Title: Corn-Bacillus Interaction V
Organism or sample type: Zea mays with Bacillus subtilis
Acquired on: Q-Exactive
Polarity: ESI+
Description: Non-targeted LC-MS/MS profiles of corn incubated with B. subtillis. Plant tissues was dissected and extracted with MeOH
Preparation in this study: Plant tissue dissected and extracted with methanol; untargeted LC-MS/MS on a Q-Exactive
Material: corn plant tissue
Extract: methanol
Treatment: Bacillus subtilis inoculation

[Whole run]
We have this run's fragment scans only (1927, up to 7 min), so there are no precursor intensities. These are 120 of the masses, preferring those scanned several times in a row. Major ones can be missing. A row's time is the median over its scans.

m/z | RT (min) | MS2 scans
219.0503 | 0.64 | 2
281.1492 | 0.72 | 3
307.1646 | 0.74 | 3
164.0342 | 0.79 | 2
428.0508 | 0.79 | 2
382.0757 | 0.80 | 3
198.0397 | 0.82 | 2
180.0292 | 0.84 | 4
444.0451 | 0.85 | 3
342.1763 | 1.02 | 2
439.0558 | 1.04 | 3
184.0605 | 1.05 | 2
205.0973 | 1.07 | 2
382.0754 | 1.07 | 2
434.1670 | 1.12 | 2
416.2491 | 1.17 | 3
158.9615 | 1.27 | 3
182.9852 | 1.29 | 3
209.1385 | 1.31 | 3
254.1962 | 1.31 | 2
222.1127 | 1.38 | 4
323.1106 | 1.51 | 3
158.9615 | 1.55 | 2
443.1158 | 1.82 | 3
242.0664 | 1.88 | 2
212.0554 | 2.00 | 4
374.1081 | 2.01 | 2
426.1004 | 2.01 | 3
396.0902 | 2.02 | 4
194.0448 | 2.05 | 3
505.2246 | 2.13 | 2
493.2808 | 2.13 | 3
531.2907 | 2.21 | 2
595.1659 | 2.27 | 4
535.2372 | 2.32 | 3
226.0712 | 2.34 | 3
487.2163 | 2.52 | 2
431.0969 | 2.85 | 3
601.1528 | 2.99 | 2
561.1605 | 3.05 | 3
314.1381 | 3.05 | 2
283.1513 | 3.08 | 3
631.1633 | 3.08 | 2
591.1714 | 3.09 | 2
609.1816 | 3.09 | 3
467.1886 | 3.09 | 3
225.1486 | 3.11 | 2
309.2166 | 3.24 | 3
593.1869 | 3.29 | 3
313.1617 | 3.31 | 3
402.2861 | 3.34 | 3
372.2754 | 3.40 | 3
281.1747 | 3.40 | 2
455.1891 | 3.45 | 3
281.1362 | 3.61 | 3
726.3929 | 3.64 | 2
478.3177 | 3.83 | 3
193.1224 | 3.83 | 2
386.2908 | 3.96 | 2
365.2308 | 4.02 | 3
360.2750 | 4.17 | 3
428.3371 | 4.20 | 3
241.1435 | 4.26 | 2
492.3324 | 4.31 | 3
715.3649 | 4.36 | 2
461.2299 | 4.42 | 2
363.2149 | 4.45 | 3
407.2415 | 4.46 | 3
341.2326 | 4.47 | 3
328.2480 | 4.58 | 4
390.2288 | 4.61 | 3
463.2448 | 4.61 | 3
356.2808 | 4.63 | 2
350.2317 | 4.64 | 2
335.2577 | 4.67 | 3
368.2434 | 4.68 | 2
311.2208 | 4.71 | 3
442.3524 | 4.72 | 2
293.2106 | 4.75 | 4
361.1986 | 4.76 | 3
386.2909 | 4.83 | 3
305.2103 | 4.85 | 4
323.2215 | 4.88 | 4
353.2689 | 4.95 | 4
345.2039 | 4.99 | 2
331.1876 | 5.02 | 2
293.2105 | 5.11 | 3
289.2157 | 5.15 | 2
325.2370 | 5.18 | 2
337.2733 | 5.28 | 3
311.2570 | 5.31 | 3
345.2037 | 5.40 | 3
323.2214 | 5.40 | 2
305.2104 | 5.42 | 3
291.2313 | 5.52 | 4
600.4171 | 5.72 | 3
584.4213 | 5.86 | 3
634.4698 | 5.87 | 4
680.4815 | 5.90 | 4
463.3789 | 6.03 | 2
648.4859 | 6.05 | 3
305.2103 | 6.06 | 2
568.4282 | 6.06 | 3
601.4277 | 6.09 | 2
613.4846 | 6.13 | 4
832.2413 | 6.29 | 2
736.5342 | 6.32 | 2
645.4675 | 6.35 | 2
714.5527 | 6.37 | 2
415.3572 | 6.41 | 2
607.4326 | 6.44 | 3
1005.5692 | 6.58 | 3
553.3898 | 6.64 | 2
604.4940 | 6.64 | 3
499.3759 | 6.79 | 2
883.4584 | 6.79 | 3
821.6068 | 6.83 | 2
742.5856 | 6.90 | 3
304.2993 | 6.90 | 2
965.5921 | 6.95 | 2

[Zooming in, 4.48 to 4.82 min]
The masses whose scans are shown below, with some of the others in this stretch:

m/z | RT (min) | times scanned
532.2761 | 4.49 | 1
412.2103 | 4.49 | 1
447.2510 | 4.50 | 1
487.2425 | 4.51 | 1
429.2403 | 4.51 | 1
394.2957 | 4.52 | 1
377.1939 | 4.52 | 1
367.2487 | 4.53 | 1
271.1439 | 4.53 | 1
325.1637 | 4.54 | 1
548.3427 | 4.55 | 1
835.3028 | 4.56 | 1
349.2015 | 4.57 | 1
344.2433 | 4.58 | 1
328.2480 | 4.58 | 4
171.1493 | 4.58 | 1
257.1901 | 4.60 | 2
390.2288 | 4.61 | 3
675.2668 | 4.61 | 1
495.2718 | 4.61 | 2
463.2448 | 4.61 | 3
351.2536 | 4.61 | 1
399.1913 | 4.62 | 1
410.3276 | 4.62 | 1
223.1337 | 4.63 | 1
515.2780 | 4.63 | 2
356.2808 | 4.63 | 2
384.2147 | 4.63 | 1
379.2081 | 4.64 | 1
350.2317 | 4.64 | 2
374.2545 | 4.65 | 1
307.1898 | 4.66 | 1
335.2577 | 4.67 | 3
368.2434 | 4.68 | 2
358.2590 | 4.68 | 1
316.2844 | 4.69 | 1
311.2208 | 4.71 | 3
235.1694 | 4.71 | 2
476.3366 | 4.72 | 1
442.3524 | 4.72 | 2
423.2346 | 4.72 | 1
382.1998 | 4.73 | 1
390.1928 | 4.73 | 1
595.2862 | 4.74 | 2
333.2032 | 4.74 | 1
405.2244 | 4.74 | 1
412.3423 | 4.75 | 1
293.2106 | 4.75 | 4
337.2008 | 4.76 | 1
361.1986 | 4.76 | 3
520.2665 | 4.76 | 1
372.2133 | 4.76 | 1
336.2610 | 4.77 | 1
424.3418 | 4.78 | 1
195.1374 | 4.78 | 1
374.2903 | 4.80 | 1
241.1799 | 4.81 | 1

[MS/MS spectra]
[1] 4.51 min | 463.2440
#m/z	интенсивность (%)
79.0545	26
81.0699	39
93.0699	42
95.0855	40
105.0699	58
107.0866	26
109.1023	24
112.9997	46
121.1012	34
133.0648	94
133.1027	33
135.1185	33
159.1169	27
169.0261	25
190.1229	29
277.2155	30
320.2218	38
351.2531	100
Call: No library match. No formula scored well. By mass alone: 159.1169 C12H15+, 105.0699 C8H9+, 95.0855 C7H11+, 93.0699 C7H9+, 81.0699 C6H9+, 79.0545 C6H7+.

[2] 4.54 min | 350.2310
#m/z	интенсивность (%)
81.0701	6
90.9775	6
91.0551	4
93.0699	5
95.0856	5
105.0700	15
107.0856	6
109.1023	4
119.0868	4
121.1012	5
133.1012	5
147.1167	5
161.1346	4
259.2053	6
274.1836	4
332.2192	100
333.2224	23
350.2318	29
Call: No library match. No formula scored well. Precursor loses H2O to 332.2192. By mass alone: 147.1167 C11H15+, 107.0856 C8H11+, 105.0700 C8H9+, 95.0856 C7H11+, 81.0701 C6H9+.

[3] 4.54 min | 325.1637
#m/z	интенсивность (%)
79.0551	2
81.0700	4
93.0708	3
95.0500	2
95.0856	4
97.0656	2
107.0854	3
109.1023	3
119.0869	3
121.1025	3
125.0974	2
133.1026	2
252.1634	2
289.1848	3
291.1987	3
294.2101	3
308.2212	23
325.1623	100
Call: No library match. No formula scored well. By mass alone: 107.0854 C8H11+, 97.0656 C6H9O+, 95.0856 C7H11+, 95.0500 C6H7O+, 93.0708 C7H9+, 81.0700 C6H9+, 79.0551 C6H7+.

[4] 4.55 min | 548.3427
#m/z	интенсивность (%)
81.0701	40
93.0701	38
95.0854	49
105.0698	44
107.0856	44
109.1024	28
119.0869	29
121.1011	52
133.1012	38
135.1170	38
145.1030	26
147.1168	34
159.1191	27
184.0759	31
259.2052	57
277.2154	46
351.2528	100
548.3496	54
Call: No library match. No formula scored well. By mass alone: 147.1168 C11H15+, 135.1170 C10H15+, 107.0856 C8H11+, 105.0698 C8H9+, 95.0854 C7H11+, 93.0701 C7H9+, 81.0701 C6H9+.

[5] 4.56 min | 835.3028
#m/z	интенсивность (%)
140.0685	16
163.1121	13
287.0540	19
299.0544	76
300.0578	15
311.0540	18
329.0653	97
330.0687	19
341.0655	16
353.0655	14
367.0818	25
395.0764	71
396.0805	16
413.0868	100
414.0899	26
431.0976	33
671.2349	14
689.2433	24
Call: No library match. No formula scored well. Precursor loses C6H10O4 to 689.2433. By mass alone: 163.1121 C11H15O+.

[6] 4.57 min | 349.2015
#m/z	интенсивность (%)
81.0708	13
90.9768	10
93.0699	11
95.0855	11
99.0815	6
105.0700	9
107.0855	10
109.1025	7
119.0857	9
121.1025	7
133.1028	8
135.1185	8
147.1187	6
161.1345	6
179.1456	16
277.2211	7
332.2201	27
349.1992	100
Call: Best ion formula, uncertain: C20H29O5+. Another ion of the same compound would help confirm this.

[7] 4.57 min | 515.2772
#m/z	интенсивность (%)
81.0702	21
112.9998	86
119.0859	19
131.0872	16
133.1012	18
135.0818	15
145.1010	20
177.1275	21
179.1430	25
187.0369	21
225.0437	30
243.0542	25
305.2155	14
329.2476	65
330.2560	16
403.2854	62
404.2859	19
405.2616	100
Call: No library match. No formula scored well. By mass alone: 145.1010 C11H13+, 119.0859 C9H11+, 81.0702 C6H9+.

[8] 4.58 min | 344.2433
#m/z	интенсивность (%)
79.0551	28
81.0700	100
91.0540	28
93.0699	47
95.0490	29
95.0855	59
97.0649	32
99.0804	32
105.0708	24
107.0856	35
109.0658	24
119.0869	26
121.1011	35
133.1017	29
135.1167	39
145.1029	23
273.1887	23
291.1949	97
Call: Tentatively the lipid FA 18:3;O3 (C18H30O5, [M+NH4]+).
Peak assignments: 79.0551 C6H7+; 81.0700 C6H9+; 91.0540 C7H7+; 93.0699 C7H9+; 95.0490 C6H7O+; 95.0855 C7H11+; 97.0649 C6H9O+; 99.0804 C6H11O+; 105.0708 C8H9+; 107.0856 C8H11+; 135.1167 C10H15+; 291.1949 C18H27O3+ (2 H2O + NH3 lost)

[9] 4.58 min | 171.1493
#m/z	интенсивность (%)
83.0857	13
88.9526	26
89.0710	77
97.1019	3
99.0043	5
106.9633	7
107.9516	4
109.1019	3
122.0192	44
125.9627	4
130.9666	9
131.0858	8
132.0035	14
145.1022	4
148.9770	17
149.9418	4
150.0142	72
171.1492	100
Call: Best ion formula, uncertain: C9H19N2O+. This spectrum alone may not be enough to confirm it.

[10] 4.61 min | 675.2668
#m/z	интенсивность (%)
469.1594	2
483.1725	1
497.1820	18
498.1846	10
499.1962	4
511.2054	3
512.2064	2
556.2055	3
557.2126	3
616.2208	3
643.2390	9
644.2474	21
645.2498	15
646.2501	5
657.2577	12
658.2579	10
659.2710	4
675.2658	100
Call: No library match. Candidate ion formulas, none certain: C38H40N2NaO8+, score 0.29. Precursor loses H2O to 657.2577, CH4O to 643.2390.

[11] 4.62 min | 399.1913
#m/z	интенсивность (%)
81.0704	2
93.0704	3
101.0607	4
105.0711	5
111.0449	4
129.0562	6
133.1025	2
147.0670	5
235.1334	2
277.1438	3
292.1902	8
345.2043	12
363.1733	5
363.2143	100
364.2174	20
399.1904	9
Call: C19H33ClNaO5+; most likely C19H33ClO5 as [M+Na]+. No structure assigned.
Structure candidates for C19H33ClO5 [M+Na]+, most likely first: O=C(O)CCCCCCC1C(O)CC(O)C1C(O)=CCCCCCCl, p=0.07; O=C(O)CCCCCCC1C(O)CC(O)C1C=CC(O)CCCCCl, p=0.04; something else, p=0.89
Peak assignments: 101.0607 C5H9O2+; 111.0449 C6H7O2+; 363.2143 C19H32NaO5+ (HCl lost); 399.1904 C19H33ClNaO5+ precursor

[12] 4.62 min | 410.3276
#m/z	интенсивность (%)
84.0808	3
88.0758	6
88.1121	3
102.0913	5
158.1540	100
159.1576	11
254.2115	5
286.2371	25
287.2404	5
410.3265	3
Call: Best ion formula, uncertain: C24H44NO4+. This scan alone may not settle the call.
Peak assignments: 88.0758 C4H10NO+; 102.0913 C5H12NO+; 158.1540 C9H20NO+; 254.2115 C15H28NO2+ (C9H16O2 lost); 286.2371 C16H32NO3+ (C8H12O lost); 410.3265 C24H44NO4+ precursor

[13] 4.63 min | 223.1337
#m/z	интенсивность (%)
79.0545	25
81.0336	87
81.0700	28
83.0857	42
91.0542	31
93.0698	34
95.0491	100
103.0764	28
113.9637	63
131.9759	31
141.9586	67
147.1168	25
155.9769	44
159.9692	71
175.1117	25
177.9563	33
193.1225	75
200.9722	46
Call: Composition C13H19O3+; not identified further. May be an in-source fragment.

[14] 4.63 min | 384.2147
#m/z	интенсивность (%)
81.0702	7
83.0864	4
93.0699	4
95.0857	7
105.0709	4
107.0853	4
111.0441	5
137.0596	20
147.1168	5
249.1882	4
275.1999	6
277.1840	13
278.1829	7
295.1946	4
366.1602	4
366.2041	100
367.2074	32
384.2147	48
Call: C21H31NNaO4+; most likely C21H31NO4 as [M+Na]+. No structure assigned. This scan alone may not settle the call.
Peak assignments: 81.0702 C6H9+; 83.0864 C6H11+; 93.0699 C7H9+; 95.0857 C7H11+; 107.0853 C8H11+; 111.0441 C6H7O2+; 137.0596 C8H9O2+; 147.1168 C11H15+; 275.1999 C18H27O2+ (C3H4NNaO2 lost); 277.1840 C20H23N+•; 366.2041 C21H29NNaO3+ (H2O lost); 384.2147 C21H31NNaO4+ precursor

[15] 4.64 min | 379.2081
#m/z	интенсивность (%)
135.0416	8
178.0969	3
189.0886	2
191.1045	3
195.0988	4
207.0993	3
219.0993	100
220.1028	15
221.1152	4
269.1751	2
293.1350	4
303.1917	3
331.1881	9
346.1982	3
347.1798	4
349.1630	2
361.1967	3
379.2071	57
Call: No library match. No formula scored well.

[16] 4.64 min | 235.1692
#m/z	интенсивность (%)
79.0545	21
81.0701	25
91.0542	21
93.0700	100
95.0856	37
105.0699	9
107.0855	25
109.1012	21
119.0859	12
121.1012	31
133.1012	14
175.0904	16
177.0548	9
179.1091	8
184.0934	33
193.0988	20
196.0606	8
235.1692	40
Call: C15H23O2+; most likely C15H22O2 as [M+H]+. No structure assigned.
Peak assignments: 79.0545 C6H7+ (C9H16O2 lost); 81.0701 C6H9+ (C9H14O2 lost); 91.0542 C7H7+ (C8H16O2 lost); 93.0700 C7H9+ (C8H14O2 lost); 95.0856 C7H11+ (C8H12O2 lost); 105.0699 C8H9+ (C7H14O2 lost); 107.0855 C8H11+ (C7H12O2 lost); 109.1012 C8H13+ (C7H10O2 lost); 119.0859 C9H11+ (C6H12O2 lost); 235.1692 C15H23O2+ precursor

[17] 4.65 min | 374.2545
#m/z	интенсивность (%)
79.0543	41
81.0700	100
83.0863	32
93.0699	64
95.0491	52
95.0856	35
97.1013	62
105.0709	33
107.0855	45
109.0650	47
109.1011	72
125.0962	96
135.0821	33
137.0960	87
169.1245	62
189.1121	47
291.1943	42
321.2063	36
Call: Best ion formula, uncertain: C19H36NO6+.
Structure candidates for C19H32O6 [M+NH4]+, most likely first: CCC=CCC1C=CC(C(CCCCCCCC(=O)OC)OO)OO1, p=0.20; CCC=CCC(OO)C1CC(C=CCCCCCCC(=O)OC)OO1, p=0.04; methyl 9-hydroperoxy-10,12-epidioxy-13,15-octadecadienoate, CCC=CC=CC1CC(C(CCCCCCCC(=O)OC)OO)OO1, p=0.03; something else, p=0.73
Peak assignments: 79.0543 C6H7+; 81.0700 C6H9+; 83.0863 C6H11+; 93.0699 C7H9+; 95.0491 C6H7O+; 95.0856 C7H11+; 97.1013 C7H13+; 105.0709 C8H9+; 107.0855 C8H11+; 109.0650 C7H9O+; 109.1011 C8H13+; 125.0962 C8H13O+; 137.0960 C9H13O+; 189.1121 C9H17O4+ (C10H19NO2 lost); 291.1943 C18H27O3+; 321.2063 C19H29O4+ (2 H2O + NH3 lost)

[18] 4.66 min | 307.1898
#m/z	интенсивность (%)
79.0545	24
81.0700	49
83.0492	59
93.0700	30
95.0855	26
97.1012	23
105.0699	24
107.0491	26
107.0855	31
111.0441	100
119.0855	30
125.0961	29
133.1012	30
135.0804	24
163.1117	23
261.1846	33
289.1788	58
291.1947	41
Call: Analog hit: FA 18:2;O3 | [M+H-2H2O]+ | delta +13.9793 | +O -H2. (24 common, 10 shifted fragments) That gives C18H27O4+. The link is tentative.
Peak assignments: 79.0545 C6H7+; 81.0700 C6H9+; 83.0492 C5H7O+; 93.0700 C7H9+; 95.0855 C7H11+; 97.1012 C7H13+; 105.0699 C8H9+; 107.0491 C7H7O+; 107.0855 C8H11+; 111.0441 C6H7O2+ (C12H20O2 lost); 119.0855 C9H11+ (C9H16O4 lost); 125.0961 C8H13O+ (C10H14O3 lost); 135.0804 C9H11O+ (C9H16O3 lost); 163.1117 C11H15O+ (C7H12O3 lost); 261.1846 C17H25O2+ (CH2O2 lost); 289.1788 C18H25O3+ (H2O lost)

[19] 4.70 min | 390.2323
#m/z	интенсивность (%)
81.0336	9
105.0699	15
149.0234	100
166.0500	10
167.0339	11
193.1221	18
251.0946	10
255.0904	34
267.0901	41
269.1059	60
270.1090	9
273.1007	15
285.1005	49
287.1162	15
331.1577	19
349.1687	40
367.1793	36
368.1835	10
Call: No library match. No formula scored well. Precursor loses C3H9N to 331.1577. By mass alone: 105.0699 C8H9+, 81.0336 C5H5O+.

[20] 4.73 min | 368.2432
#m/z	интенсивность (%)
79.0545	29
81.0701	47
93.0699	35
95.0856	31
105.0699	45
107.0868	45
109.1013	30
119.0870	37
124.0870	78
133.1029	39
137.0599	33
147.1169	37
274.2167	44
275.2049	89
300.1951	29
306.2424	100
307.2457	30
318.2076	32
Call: Best ion formula, uncertain: C20H34NO5+.
Peak assignments: 79.0545 C6H7+; 81.0701 C6H9+; 93.0699 C7H9+; 95.0856 C7H11+; 105.0699 C8H9+; 109.1013 C8H13+; 137.0599 C8H9O2+; 147.1169 C11H15+; 274.2167 C18H28NO+ (C2H6O4 lost); 300.1951 C19H26NO2+; 306.2424 C19H32NO2+ (CH2O3 lost); 318.2076 C19H28NO3+

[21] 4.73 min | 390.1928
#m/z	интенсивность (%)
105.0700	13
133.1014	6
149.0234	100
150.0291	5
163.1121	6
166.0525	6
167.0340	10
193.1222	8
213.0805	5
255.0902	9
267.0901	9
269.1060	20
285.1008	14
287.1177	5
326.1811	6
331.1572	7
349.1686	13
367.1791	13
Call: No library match. No formula scored well. By mass alone: 163.1121 C11H15O+, 105.0700 C8H9+.

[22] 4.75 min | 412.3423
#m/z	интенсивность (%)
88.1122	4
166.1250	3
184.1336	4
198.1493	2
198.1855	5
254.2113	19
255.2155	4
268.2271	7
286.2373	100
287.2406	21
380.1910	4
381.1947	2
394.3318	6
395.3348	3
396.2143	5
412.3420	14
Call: Best ion formula, uncertain: C24H46NO4+.
Peak assignments: 198.1855 C12H24NO+; 254.2113 C15H28NO2+ (C9H18O2 lost); 268.2271 C16H30NO2+ (C8H16O2 lost); 286.2373 C16H32NO3+ (C8H14O lost); 394.3318 C24H44NO3+ (H2O lost); 412.3420 C24H46NO4+ precursor

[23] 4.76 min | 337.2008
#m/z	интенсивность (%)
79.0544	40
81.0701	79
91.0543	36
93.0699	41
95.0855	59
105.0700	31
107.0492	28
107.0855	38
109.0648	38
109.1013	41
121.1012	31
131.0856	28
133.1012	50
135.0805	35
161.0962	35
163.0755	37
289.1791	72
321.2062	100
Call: Composition C19H29O5+; not identified further.
Peak assignments: 79.0544 C6H7+; 81.0701 C6H9+; 91.0543 C7H7+; 93.0699 C7H9+; 95.0855 C7H11+; 105.0700 C8H9+; 107.0492 C7H7O+; 107.0855 C8H11+; 109.0648 C7H9O+; 109.1013 C8H13+; 131.0856 C10H11+; 135.0805 C9H11O+; 161.0962 C11H13O+ (C8H16O4 lost); 163.0755 C10H11O2+ (C9H18O3 lost); 289.1791 C18H25O3+ (CH4O2 lost)

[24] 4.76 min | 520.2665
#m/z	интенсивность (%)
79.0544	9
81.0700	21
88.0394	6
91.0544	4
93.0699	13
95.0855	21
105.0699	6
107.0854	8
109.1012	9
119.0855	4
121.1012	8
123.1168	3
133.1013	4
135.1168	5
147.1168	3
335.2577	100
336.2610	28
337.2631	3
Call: Composition C24H43NO9P+; not identified further. Likely class: Glycerophospholipids.
Peak assignments: 79.0544 C6H7+; 81.0700 C6H9+; 88.0394 C3H6NO2+; 93.0699 C7H9+; 95.0855 C7H11+; 105.0699 C8H9+; 107.0854 C8H11+; 109.1012 C8H13+; 119.0855 C9H11+; 135.1168 C10H15+; 335.2577 C21H35O3+ (C3H8NO6P lost)

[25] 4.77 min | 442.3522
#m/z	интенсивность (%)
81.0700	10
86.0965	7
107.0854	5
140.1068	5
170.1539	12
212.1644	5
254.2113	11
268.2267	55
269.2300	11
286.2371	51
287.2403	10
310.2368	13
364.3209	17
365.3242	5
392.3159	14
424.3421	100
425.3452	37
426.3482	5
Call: C25H48NO5+; most likely C25H47NO5 as [M+H]+. No structure assigned.
Peak assignments: 81.0700 C6H9+; 86.0965 C5H12N+; 107.0854 C8H11+; 140.1068 C8H14NO+; 170.1539 C10H20NO+; 212.1644 C12H22NO2+; 254.2113 C15H28NO2+ (C10H20O3 lost); 268.2267 C16H30NO2+ (C9H18O3 lost); 286.2371 C16H32NO3+ (C9H16O2 lost); 310.2368 C18H32NO3+ (C7H16O2 lost); 364.3209 C23H42NO2+ (C2H6O3 lost); 392.3159 C24H42NO3+; 424.3421 C25H46NO4+ (H2O lost)

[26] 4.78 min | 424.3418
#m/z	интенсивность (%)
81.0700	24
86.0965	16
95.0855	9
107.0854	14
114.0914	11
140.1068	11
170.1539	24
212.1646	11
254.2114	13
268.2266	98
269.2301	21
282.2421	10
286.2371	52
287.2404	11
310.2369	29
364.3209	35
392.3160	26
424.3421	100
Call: Appears at about the same time as scan 25, and the two masses fit one molecule, C25H47NO5, as [M+H]+ there and [M+H-H2O]+ here. That would make the ion C25H46NO4+.
Peak assignments: 81.0700 C6H9+; 86.0965 C5H12N+; 95.0855 C7H11+; 107.0854 C8H11+; 114.0914 C6H12NO+; 140.1068 C8H14NO+; 170.1539 C10H20NO+; 212.1646 C12H22NO2+; 254.2114 C15H28NO2+ (C10H18O2 lost); 268.2266 C16H30NO2+ (C9H16O2 lost); 282.2421 C17H32NO2+ (C8H14O2 lost); 286.2371 C16H32NO3+ (C9H14O lost); 310.2369 C18H32NO3+ (C7H14O lost); 364.3209 C23H42NO2+ (C2H4O2 lost); 392.3160 C24H42NO3+ (CH4O lost); 424.3421 C25H46NO4+ precursor

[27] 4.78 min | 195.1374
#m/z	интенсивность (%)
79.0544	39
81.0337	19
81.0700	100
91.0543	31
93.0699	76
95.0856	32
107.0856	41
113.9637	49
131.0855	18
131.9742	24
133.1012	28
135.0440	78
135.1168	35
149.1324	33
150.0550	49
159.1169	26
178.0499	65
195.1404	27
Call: Composition C12H19O2+; not identified further. May be an in-source fragment.
Peak assignments: 79.0544 C6H7+ (C6H12O2 lost); 81.0337 C5H5O+ (C7H14O lost); 81.0700 C6H9+ (C6H10O2 lost); 91.0543 C7H7+ (C5H12O2 lost); 93.0699 C7H9+ (C5H10O2 lost); 95.0856 C7H11+ (C5H8O2 lost); 107.0856 C8H11+ (C4H8O2 lost); 131.0855 C10H11+; 135.1168 C10H15+ (C2H4O2 lost); 149.1324 C11H17+ (CH2O2 lost); 159.1169 C12H15+ (2 H2O lost)

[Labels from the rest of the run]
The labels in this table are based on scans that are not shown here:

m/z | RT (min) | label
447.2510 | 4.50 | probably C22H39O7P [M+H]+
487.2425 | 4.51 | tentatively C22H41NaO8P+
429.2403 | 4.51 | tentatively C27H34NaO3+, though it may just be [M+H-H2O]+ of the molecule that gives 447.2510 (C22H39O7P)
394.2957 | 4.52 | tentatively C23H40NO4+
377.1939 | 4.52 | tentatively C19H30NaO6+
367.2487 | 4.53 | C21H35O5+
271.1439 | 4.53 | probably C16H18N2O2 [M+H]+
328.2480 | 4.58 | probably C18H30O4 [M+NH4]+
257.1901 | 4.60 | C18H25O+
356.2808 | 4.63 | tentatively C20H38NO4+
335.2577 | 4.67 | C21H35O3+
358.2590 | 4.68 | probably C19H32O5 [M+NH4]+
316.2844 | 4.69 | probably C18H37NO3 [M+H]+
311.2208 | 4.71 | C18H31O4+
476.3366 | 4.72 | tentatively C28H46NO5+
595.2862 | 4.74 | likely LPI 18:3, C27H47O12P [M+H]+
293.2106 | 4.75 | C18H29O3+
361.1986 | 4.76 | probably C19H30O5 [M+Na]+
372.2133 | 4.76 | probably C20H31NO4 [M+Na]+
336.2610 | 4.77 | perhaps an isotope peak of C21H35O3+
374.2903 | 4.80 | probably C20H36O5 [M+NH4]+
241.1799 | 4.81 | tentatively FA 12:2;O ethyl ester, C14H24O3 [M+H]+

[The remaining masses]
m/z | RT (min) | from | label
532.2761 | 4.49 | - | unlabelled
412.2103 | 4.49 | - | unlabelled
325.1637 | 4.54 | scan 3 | unlabelled
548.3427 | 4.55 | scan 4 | unlabelled
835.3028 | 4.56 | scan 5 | unlabelled
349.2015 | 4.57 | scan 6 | tentatively C20H29O5+
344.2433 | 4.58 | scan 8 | tentatively FA 18:3;O3, C18H30O5 [M+NH4]+
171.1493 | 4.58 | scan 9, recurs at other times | tentatively C9H19N2O+ (perhaps background, or a peak's tail)
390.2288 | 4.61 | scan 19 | unlabelled
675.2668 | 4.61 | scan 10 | unlabelled
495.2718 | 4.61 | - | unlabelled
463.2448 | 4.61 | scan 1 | unlabelled
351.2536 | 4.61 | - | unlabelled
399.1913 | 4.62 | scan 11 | probably C19H33ClO5 [M+Na]+
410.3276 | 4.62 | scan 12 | tentatively C24H44NO4+
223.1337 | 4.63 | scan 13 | probably C13H19O3+
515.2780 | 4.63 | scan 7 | unlabelled
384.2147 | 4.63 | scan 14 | probably C21H31NO4 [M+Na]+
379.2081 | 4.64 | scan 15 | unlabelled
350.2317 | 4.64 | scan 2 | unlabelled
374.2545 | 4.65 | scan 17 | tentatively C19H36NO6+
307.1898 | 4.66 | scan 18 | C18H27O4+
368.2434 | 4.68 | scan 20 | tentatively C20H34NO5+
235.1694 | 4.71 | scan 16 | probably C15H22O2 [M+H]+
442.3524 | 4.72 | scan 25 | probably C25H47NO5 [M+H]+
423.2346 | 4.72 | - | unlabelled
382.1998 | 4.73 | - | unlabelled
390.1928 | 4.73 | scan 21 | unlabelled
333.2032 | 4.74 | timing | probably [M+H-NH3]+ of the molecule that gives 372.2133 (C20H31NO4)
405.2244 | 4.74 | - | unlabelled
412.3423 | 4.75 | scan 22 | tentatively C24H46NO4+
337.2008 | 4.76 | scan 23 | C19H29O5+
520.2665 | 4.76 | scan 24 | C24H43NO9P+
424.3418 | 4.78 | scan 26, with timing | probably [M+H-H2O]+ of the molecule that gives 442.3524 (C25H47NO5)
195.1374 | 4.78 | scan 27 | C12H19O2+

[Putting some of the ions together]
- At 4.72 min, 2 masses probably come from one molecule, C25H47NO5: 442.3524 [M+H]+ and 424.3418 [M+H-H2O]+.
- At 4.76 min, 2 masses probably come from one molecule, C20H31NO4: 372.2133 [M+Na]+ and 333.2032 [M+H-NH3]+.